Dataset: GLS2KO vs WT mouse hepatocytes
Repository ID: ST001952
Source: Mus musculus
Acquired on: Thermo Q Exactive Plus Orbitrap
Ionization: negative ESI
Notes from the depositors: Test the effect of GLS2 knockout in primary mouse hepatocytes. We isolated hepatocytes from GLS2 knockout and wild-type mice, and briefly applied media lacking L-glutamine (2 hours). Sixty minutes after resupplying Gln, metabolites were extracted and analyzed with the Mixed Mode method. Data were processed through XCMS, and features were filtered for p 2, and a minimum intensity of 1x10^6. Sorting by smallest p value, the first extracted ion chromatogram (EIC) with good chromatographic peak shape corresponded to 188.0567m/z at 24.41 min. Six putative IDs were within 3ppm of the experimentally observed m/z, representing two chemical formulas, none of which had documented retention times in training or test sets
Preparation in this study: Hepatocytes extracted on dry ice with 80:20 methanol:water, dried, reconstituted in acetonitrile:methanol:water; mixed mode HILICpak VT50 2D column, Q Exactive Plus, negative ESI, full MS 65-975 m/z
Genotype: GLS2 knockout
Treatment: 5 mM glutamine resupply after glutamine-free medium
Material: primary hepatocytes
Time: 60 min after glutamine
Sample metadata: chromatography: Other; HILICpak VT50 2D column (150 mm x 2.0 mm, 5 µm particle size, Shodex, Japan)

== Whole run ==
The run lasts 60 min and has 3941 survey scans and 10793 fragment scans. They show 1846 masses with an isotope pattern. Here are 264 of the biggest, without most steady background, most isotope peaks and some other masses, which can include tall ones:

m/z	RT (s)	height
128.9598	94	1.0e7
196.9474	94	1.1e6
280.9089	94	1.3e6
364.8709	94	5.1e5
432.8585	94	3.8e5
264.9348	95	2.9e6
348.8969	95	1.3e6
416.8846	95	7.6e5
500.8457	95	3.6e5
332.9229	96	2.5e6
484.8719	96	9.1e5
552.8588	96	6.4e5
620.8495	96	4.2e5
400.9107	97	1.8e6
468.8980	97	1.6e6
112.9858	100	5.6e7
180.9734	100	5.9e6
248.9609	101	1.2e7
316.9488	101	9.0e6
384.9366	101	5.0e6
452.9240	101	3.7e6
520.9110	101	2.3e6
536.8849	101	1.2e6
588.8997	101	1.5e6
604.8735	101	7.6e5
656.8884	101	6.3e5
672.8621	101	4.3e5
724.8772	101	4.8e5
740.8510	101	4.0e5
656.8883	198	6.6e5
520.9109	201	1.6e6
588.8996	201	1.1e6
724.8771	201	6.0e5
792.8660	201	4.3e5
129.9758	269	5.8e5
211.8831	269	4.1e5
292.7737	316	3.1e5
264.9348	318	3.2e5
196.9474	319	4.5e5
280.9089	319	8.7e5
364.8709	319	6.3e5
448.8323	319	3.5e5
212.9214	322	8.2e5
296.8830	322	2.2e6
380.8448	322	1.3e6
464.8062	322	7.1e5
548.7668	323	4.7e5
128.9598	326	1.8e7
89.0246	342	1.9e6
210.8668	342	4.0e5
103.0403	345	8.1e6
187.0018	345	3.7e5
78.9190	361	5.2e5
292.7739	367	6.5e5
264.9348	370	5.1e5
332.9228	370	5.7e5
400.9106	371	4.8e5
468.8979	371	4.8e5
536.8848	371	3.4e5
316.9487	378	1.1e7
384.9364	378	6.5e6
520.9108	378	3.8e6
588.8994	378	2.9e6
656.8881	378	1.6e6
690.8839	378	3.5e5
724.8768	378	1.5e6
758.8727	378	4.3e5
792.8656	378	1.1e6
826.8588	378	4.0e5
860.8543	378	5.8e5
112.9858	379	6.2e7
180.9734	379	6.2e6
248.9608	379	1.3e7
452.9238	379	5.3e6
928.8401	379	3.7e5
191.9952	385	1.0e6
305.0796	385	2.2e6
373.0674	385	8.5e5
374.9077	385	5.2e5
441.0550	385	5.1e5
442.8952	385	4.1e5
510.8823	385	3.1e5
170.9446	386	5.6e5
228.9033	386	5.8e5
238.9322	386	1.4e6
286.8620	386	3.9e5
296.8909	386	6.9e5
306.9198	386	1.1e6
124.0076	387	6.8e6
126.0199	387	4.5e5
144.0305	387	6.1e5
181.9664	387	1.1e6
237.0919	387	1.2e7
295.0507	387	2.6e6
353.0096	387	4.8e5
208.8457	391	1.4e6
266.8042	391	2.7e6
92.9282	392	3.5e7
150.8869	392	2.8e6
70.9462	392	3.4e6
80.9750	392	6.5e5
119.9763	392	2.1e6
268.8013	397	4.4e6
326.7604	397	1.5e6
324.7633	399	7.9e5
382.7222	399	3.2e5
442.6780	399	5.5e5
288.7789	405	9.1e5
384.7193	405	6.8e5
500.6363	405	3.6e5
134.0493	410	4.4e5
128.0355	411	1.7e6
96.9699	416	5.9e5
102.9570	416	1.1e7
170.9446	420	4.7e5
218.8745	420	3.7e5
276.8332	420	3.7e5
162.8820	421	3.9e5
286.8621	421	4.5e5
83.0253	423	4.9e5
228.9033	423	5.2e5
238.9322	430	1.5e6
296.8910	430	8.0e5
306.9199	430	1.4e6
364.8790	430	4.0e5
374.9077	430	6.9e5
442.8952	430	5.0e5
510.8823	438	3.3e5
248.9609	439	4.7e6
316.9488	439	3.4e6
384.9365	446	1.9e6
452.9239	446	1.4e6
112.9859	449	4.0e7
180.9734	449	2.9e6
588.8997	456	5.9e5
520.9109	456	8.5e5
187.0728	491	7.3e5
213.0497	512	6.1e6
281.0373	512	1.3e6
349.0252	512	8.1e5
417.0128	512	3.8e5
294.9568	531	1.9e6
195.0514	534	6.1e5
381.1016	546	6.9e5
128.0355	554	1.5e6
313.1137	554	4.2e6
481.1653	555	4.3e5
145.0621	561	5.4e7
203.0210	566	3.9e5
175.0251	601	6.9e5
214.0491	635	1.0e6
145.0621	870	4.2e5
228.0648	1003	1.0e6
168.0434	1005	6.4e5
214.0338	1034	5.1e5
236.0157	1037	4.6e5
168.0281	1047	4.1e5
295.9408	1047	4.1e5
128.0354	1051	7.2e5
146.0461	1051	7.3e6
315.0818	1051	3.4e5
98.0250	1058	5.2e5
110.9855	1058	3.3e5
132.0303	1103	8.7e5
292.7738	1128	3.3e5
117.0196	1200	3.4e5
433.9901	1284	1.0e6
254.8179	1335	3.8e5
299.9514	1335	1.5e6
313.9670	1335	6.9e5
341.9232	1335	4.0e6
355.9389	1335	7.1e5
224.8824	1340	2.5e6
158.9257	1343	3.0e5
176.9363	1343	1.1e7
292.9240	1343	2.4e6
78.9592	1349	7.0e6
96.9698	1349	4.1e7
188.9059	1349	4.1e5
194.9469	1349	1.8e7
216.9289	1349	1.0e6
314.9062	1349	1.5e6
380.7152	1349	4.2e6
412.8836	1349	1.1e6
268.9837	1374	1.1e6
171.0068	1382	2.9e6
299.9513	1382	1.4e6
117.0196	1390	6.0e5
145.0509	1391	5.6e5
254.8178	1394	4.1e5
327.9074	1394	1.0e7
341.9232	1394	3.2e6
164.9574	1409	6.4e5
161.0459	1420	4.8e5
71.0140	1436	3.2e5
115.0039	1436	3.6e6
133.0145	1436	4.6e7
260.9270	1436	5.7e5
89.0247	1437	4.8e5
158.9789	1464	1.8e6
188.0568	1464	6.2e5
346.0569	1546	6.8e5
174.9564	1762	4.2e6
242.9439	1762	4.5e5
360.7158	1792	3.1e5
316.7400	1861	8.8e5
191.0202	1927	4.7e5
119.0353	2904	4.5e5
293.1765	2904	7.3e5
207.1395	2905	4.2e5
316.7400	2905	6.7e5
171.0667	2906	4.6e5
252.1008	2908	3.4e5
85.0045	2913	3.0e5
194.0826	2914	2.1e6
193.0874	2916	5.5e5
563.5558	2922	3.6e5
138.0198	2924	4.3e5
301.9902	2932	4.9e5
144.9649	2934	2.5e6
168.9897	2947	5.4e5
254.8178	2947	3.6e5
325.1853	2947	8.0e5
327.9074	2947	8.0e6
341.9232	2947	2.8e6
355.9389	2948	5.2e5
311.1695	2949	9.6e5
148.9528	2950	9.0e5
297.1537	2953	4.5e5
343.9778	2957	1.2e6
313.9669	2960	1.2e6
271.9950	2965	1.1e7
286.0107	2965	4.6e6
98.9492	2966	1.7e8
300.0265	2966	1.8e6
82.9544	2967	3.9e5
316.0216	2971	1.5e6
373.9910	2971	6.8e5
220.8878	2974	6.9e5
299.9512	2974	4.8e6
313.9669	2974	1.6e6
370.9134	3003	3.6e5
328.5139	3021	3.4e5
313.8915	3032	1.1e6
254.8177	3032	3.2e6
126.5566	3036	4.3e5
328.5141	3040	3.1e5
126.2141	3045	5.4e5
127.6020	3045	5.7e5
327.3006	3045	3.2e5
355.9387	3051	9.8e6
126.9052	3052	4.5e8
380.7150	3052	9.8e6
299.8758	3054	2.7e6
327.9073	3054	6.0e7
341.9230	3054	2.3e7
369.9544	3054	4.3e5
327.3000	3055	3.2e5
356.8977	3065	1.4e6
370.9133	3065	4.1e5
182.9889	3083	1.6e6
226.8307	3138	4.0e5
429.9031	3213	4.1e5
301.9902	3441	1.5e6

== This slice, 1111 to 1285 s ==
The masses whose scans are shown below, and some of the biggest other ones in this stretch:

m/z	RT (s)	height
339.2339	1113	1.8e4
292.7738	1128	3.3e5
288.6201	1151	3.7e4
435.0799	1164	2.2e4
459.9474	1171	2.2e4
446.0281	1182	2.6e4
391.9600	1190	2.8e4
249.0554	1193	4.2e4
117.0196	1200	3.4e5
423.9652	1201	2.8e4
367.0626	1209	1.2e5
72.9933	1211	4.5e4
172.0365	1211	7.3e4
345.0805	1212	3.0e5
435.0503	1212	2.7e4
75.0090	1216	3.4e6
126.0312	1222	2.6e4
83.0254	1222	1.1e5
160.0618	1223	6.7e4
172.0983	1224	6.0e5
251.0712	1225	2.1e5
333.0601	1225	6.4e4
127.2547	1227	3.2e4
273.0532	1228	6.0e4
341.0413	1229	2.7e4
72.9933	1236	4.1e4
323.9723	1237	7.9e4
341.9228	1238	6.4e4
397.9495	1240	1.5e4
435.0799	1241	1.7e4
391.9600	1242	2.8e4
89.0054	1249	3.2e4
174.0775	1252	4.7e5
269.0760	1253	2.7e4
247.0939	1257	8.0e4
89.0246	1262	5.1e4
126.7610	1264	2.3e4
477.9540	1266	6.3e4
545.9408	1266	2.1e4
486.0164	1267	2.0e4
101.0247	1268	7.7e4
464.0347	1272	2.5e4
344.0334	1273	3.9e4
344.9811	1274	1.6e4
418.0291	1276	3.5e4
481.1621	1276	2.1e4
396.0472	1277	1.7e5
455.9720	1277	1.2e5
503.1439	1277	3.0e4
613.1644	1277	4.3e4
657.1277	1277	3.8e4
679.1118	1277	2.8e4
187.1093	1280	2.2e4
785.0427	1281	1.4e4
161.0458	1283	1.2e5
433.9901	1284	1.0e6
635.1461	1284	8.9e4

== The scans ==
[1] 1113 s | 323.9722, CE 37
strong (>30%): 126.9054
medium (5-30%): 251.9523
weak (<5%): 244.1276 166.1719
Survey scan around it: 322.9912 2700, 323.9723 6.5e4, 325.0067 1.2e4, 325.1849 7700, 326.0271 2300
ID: Likely inorganic or metal-containing ion.

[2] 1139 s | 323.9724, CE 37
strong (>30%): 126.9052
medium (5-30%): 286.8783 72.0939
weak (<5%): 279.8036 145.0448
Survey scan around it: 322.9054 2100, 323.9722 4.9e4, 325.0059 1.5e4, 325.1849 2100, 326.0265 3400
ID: Likely inorganic or metal-containing ion.

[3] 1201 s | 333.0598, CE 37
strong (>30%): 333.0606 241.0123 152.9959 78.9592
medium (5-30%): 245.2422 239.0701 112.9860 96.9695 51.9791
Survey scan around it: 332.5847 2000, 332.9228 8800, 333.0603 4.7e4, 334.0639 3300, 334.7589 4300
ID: Likely formula C9H19O11P ([M-H]-, ion C9H18O11P-).
Peak formulas, by exact mass: 78.9592 = O3P- | 96.9695 = H2O4P- | 152.9959 = C3H6O5P- | 241.0123 = C6H10O8P- loss of C3H8O3 | 333.0606 = C9H18O11P- precursor
Structure candidates for C9H19O11P [M-H]-, most likely first: Glycerylphosphoinositol, O=P(O)(OCC(O)CO)OC1C(O)C(O)C(O)C(O)C1O, p=0.38 | O=P(O)(OCC(O)CO)OC1OC(CO)C(O)C(O)C1O, p=0.05 | O=P(O)(OC(CO)CO)OC1C(O)C(O)C(O)C(O)C1O (in silico), p=0.03 | other, p=0.54

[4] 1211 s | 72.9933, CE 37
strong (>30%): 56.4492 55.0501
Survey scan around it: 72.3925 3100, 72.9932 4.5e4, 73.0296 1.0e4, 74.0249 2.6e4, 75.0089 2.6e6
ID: Tentative composition C2HO3-. This ion alone may not settle the call. Some main peaks are unassigned, so the spectrum may be mixed.

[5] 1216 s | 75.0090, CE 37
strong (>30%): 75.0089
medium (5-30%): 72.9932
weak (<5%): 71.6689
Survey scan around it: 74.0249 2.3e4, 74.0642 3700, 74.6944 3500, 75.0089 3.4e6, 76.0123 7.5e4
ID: The ion is C2H3O3-. May be an in-source fragment.

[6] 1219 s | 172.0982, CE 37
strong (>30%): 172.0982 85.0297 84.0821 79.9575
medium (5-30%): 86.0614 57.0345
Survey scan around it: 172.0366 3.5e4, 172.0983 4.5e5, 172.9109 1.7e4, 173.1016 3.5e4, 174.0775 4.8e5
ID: Likely formula C8H15NO3 ([M-H]-, ion C8H14NO3-).
Peak formulas, by exact mass: 57.0345 = C3H5O- | 84.0821 = C5H10N- loss of C3H4O3 | 85.0297 = C4H5O2- loss of C4H9NO | 86.0614 = C4H8NO- loss of C4H6O2 | 172.0982 = C8H14NO3- precursor
Structure candidates for C8H15NO3 [M-H]-, most likely first: CC(C)(C(=O)O)N1CCOCC1, p=0.32 | other, p=0.68

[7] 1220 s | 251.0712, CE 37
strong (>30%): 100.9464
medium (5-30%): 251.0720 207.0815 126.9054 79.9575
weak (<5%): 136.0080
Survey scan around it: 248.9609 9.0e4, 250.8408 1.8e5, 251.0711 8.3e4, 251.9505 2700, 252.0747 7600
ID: Tentative composition C8H15N2O5S-. This spectrum alone may not be enough to confirm it. Some main peaks are unassigned, so the spectrum may be mixed. The spectrum may be mixed.

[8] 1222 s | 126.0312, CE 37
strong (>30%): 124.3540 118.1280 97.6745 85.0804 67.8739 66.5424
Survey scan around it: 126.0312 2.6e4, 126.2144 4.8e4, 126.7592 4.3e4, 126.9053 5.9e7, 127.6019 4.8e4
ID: Tentative composition C4H4N3O2-. This ion alone may not settle the call. Some main peaks are unassigned, so the spectrum may be mixed. The spectrum may be mixed.

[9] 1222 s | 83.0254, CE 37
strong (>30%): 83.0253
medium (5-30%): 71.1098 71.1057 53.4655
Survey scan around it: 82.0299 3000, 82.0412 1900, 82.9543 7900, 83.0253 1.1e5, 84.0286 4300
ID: Tentative composition C3H3N2O-. A better scan would help confirm this.

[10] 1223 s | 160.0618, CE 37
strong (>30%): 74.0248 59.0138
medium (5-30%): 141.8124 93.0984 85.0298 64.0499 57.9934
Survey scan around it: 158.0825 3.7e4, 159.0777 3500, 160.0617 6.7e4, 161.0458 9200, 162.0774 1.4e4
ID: The ion is C6H10NO4-.
Peak formulas, by exact mass: 57.9934 = CNO2- | 59.0138 = C2H3O2- | 74.0248 = C2H4NO2- loss of C4H6O2 | 85.0298 = C4H5O2- loss of C2H5NO2

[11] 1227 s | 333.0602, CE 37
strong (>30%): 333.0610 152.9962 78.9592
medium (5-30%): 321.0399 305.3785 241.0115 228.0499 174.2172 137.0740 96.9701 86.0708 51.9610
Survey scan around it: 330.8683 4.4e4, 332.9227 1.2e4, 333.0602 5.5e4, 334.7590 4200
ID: Likely formula C9H19O11P ([M-H]-, ion C9H18O11P-).
Peak formulas, by exact mass: 78.9592 = O3P- | 96.9701 = H2O4P- | 152.9962 = C3H6O5P- | 241.0115 = C6H10O8P- loss of C3H8O3 | 333.0610 = C9H18O11P- precursor
Structure candidates for C9H19O11P [M-H]-, most likely first: Glycerylphosphoinositol, O=P(O)(OCC(O)CO)OC1C(O)C(O)C(O)C(O)C1O, p=0.38 | O=P(O)(OCC(O)CO)OC1OC(CO)C(O)C(O)C1O, p=0.05 | O=P(O)(OC(CO)CO)OC1C(O)C(O)C(O)C(O)C1O (in silico), p=0.03 | other, p=0.54

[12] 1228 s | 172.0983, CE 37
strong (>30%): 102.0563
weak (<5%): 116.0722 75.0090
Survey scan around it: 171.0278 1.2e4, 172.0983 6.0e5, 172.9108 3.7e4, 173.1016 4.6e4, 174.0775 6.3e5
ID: Likely formula C8H15NO3 ([M-H]-, ion C8H14NO3-). Class: Carboxylic acids and derivatives.
Peak formulas, by exact mass: 75.0090 = C2H3O3- loss of C6H11N | 102.0563 = C4H8NO2- loss of C4H6O

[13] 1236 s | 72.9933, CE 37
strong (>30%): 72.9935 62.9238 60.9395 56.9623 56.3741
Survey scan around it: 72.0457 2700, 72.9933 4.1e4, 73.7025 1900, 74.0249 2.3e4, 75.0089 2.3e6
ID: Likely formula C2H2O3 ([M-H]-, ion C2HO3-). Some main peaks are unassigned, so the spectrum may be mixed.

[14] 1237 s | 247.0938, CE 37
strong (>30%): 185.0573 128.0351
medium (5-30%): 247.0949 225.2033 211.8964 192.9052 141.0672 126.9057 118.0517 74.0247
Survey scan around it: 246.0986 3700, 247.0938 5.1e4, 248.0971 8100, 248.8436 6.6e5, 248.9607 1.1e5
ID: Likely formula C9H16N2O6 ([M-H]-, ion C9H15N2O6-). Class: Carboxylic acids and derivatives.
Peak formulas, by exact mass: 74.0247 = C2H4NO2- | 118.0517 = C4H8NO3- | 128.0351 = C5H6NO3- | 141.0672 = C6H9N2O2- | 185.0573 = C7H9N2O4- loss of C2H6O2 | 247.0949 = C9H15N2O6- precursor
Structure candidates for C9H16N2O6 [M-H]-, most likely first: gamma-glutamylthreonine, CC(O)C(NC(=O)CCC(N)C(=O)O)C(=O)O, p=0.50 | other, p=0.50

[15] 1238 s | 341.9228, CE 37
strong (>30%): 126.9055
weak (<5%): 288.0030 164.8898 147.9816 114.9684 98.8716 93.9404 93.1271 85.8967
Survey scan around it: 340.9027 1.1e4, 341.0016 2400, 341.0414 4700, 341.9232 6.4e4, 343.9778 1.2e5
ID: Likely inorganic or metal-containing ion.

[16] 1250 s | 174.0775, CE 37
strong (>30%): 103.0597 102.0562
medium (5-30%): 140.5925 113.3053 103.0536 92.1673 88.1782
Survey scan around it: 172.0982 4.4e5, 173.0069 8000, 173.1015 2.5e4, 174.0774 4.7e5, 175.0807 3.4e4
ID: Likely formula C7H13NO4 ([M-H]-, ion C7H12NO4-). Some main peaks are unassigned, so the spectrum may be mixed.

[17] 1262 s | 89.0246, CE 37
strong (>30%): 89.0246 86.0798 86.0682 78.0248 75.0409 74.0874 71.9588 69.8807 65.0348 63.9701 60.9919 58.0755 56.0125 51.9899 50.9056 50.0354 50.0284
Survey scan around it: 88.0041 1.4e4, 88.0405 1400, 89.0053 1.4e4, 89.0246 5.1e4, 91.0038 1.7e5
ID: Tentative composition C3H5O3-. A better scan would help confirm this. Some main peaks are unassigned, so the spectrum may be mixed.

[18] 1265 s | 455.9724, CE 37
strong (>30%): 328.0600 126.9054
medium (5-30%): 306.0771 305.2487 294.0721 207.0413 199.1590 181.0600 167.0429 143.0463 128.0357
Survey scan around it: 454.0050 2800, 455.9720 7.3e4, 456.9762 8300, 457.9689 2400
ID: Unknown.

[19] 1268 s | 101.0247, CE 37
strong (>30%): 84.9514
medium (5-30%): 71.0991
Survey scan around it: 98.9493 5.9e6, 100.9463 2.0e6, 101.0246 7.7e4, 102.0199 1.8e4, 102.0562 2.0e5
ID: Tentative composition C4H5O3-. The spectrum may be mixed.

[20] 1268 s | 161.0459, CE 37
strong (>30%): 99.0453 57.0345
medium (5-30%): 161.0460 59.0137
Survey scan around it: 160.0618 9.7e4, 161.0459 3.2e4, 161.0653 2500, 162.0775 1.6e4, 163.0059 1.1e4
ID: The ion is C6H9O5-. A better scan would help confirm this.
Peak formulas, by exact mass: 57.0345 = C3H5O- | 59.0137 = C2H3O2- | 99.0453 = C5H7O2- loss of CH2O3 | 161.0460 = C6H9O5- precursor

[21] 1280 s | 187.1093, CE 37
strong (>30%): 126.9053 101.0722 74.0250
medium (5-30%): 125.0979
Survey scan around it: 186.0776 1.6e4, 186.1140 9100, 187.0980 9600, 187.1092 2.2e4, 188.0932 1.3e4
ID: Likely formula C8H16N2O3 ([M-H]-, ion C8H15N2O3-). Class: Carboxylic acids and derivatives.
Peak formulas, by exact mass: 74.0250 = C2H4NO2- | 101.0722 = C4H9N2O- loss of C4H6O2

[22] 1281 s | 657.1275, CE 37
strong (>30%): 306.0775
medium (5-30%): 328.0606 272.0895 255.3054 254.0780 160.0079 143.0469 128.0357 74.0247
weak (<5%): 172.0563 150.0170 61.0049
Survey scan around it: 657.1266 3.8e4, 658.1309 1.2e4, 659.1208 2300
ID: Unassigned.

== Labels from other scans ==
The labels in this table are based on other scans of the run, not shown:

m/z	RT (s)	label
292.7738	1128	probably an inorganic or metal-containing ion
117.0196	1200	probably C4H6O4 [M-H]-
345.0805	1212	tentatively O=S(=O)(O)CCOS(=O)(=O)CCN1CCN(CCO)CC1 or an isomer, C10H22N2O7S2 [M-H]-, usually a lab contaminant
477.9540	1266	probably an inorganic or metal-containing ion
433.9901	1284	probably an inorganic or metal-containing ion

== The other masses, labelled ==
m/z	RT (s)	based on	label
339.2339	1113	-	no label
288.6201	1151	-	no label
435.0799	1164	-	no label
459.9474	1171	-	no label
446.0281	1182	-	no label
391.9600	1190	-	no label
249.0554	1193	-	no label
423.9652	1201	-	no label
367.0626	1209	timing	probably [M+Na-2H]- of the molecule that gives 345.0805 (tentatively O=S(=O)(O)CCOS(=O)(=O)CCN1CCN(CCO)CC1 or an isomer), usually a lab contaminant
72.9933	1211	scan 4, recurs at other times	tentatively C2HO3- (the spectrum may be mixed) (perhaps background, or a peak's tail)
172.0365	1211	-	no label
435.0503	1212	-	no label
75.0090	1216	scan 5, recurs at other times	probably C2H3O3- (perhaps background, or a peak's tail)
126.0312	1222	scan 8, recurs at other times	tentatively C4H4N3O2- (the spectrum may be mixed) (perhaps background, or a peak's tail)
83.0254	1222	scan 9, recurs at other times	tentatively C3H3N2O- (perhaps background, or a peak's tail)
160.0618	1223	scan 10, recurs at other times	C6H10NO4- (perhaps background, or a peak's tail)
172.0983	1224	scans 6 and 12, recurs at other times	probably C8H15NO3 [M-H]- (perhaps background, or a peak's tail)
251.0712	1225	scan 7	tentatively C8H15N2O5S- (the spectrum may be mixed)
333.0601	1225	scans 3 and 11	probably C9H19O11P [M-H]-
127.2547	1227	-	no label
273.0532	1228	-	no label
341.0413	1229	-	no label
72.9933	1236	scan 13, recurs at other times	probably C2H2O3 [M-H]- (the spectrum may be mixed) (perhaps background, or a peak's tail)
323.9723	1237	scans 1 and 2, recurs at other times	probably an inorganic or metal-containing ion (perhaps background, or a peak's tail)
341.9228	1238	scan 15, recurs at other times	probably an inorganic or metal-containing ion (perhaps background, or a peak's tail)
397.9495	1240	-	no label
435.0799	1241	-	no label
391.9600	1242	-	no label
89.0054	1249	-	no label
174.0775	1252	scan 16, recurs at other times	probably C7H13NO4 [M-H]- (the spectrum may be mixed) (perhaps background, or a peak's tail)
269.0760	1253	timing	probably [M+Na-2H]- of the molecule that gives 247.0939 (C9H16N2O6)
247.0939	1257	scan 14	probably C9H16N2O6 [M-H]-
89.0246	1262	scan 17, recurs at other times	tentatively C3H5O3- (the spectrum may be mixed) (perhaps background, or a peak's tail)
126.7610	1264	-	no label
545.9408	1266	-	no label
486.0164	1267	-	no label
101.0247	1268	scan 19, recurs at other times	tentatively C4H5O3- (the spectrum may be mixed) (perhaps background, or a peak's tail)
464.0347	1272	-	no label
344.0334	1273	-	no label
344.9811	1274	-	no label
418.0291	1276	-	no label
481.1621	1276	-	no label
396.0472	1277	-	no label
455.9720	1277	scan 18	no label
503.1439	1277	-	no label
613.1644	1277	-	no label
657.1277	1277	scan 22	no label
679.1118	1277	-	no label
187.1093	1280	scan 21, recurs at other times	probably C8H16N2O3 [M-H]- (perhaps background, or a peak's tail)
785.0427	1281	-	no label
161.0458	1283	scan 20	probably C6H9O5-
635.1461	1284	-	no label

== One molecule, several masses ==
- At 1212 s, 2 masses probably come from one molecule, tentatively O=S(=O)(O)CCOS(=O)(=O)CCN1CCN(CCO)CC1 or an isomer (C10H22N2O7S2), usually a lab contaminant: 345.0805 [M-H]- and 367.0626 [M+Na-2H]-.
- At 1257 s, 2 masses probably come from one molecule, C9H16N2O6: 247.0939 [M-H]- and 269.0760 [M+Na-2H]-.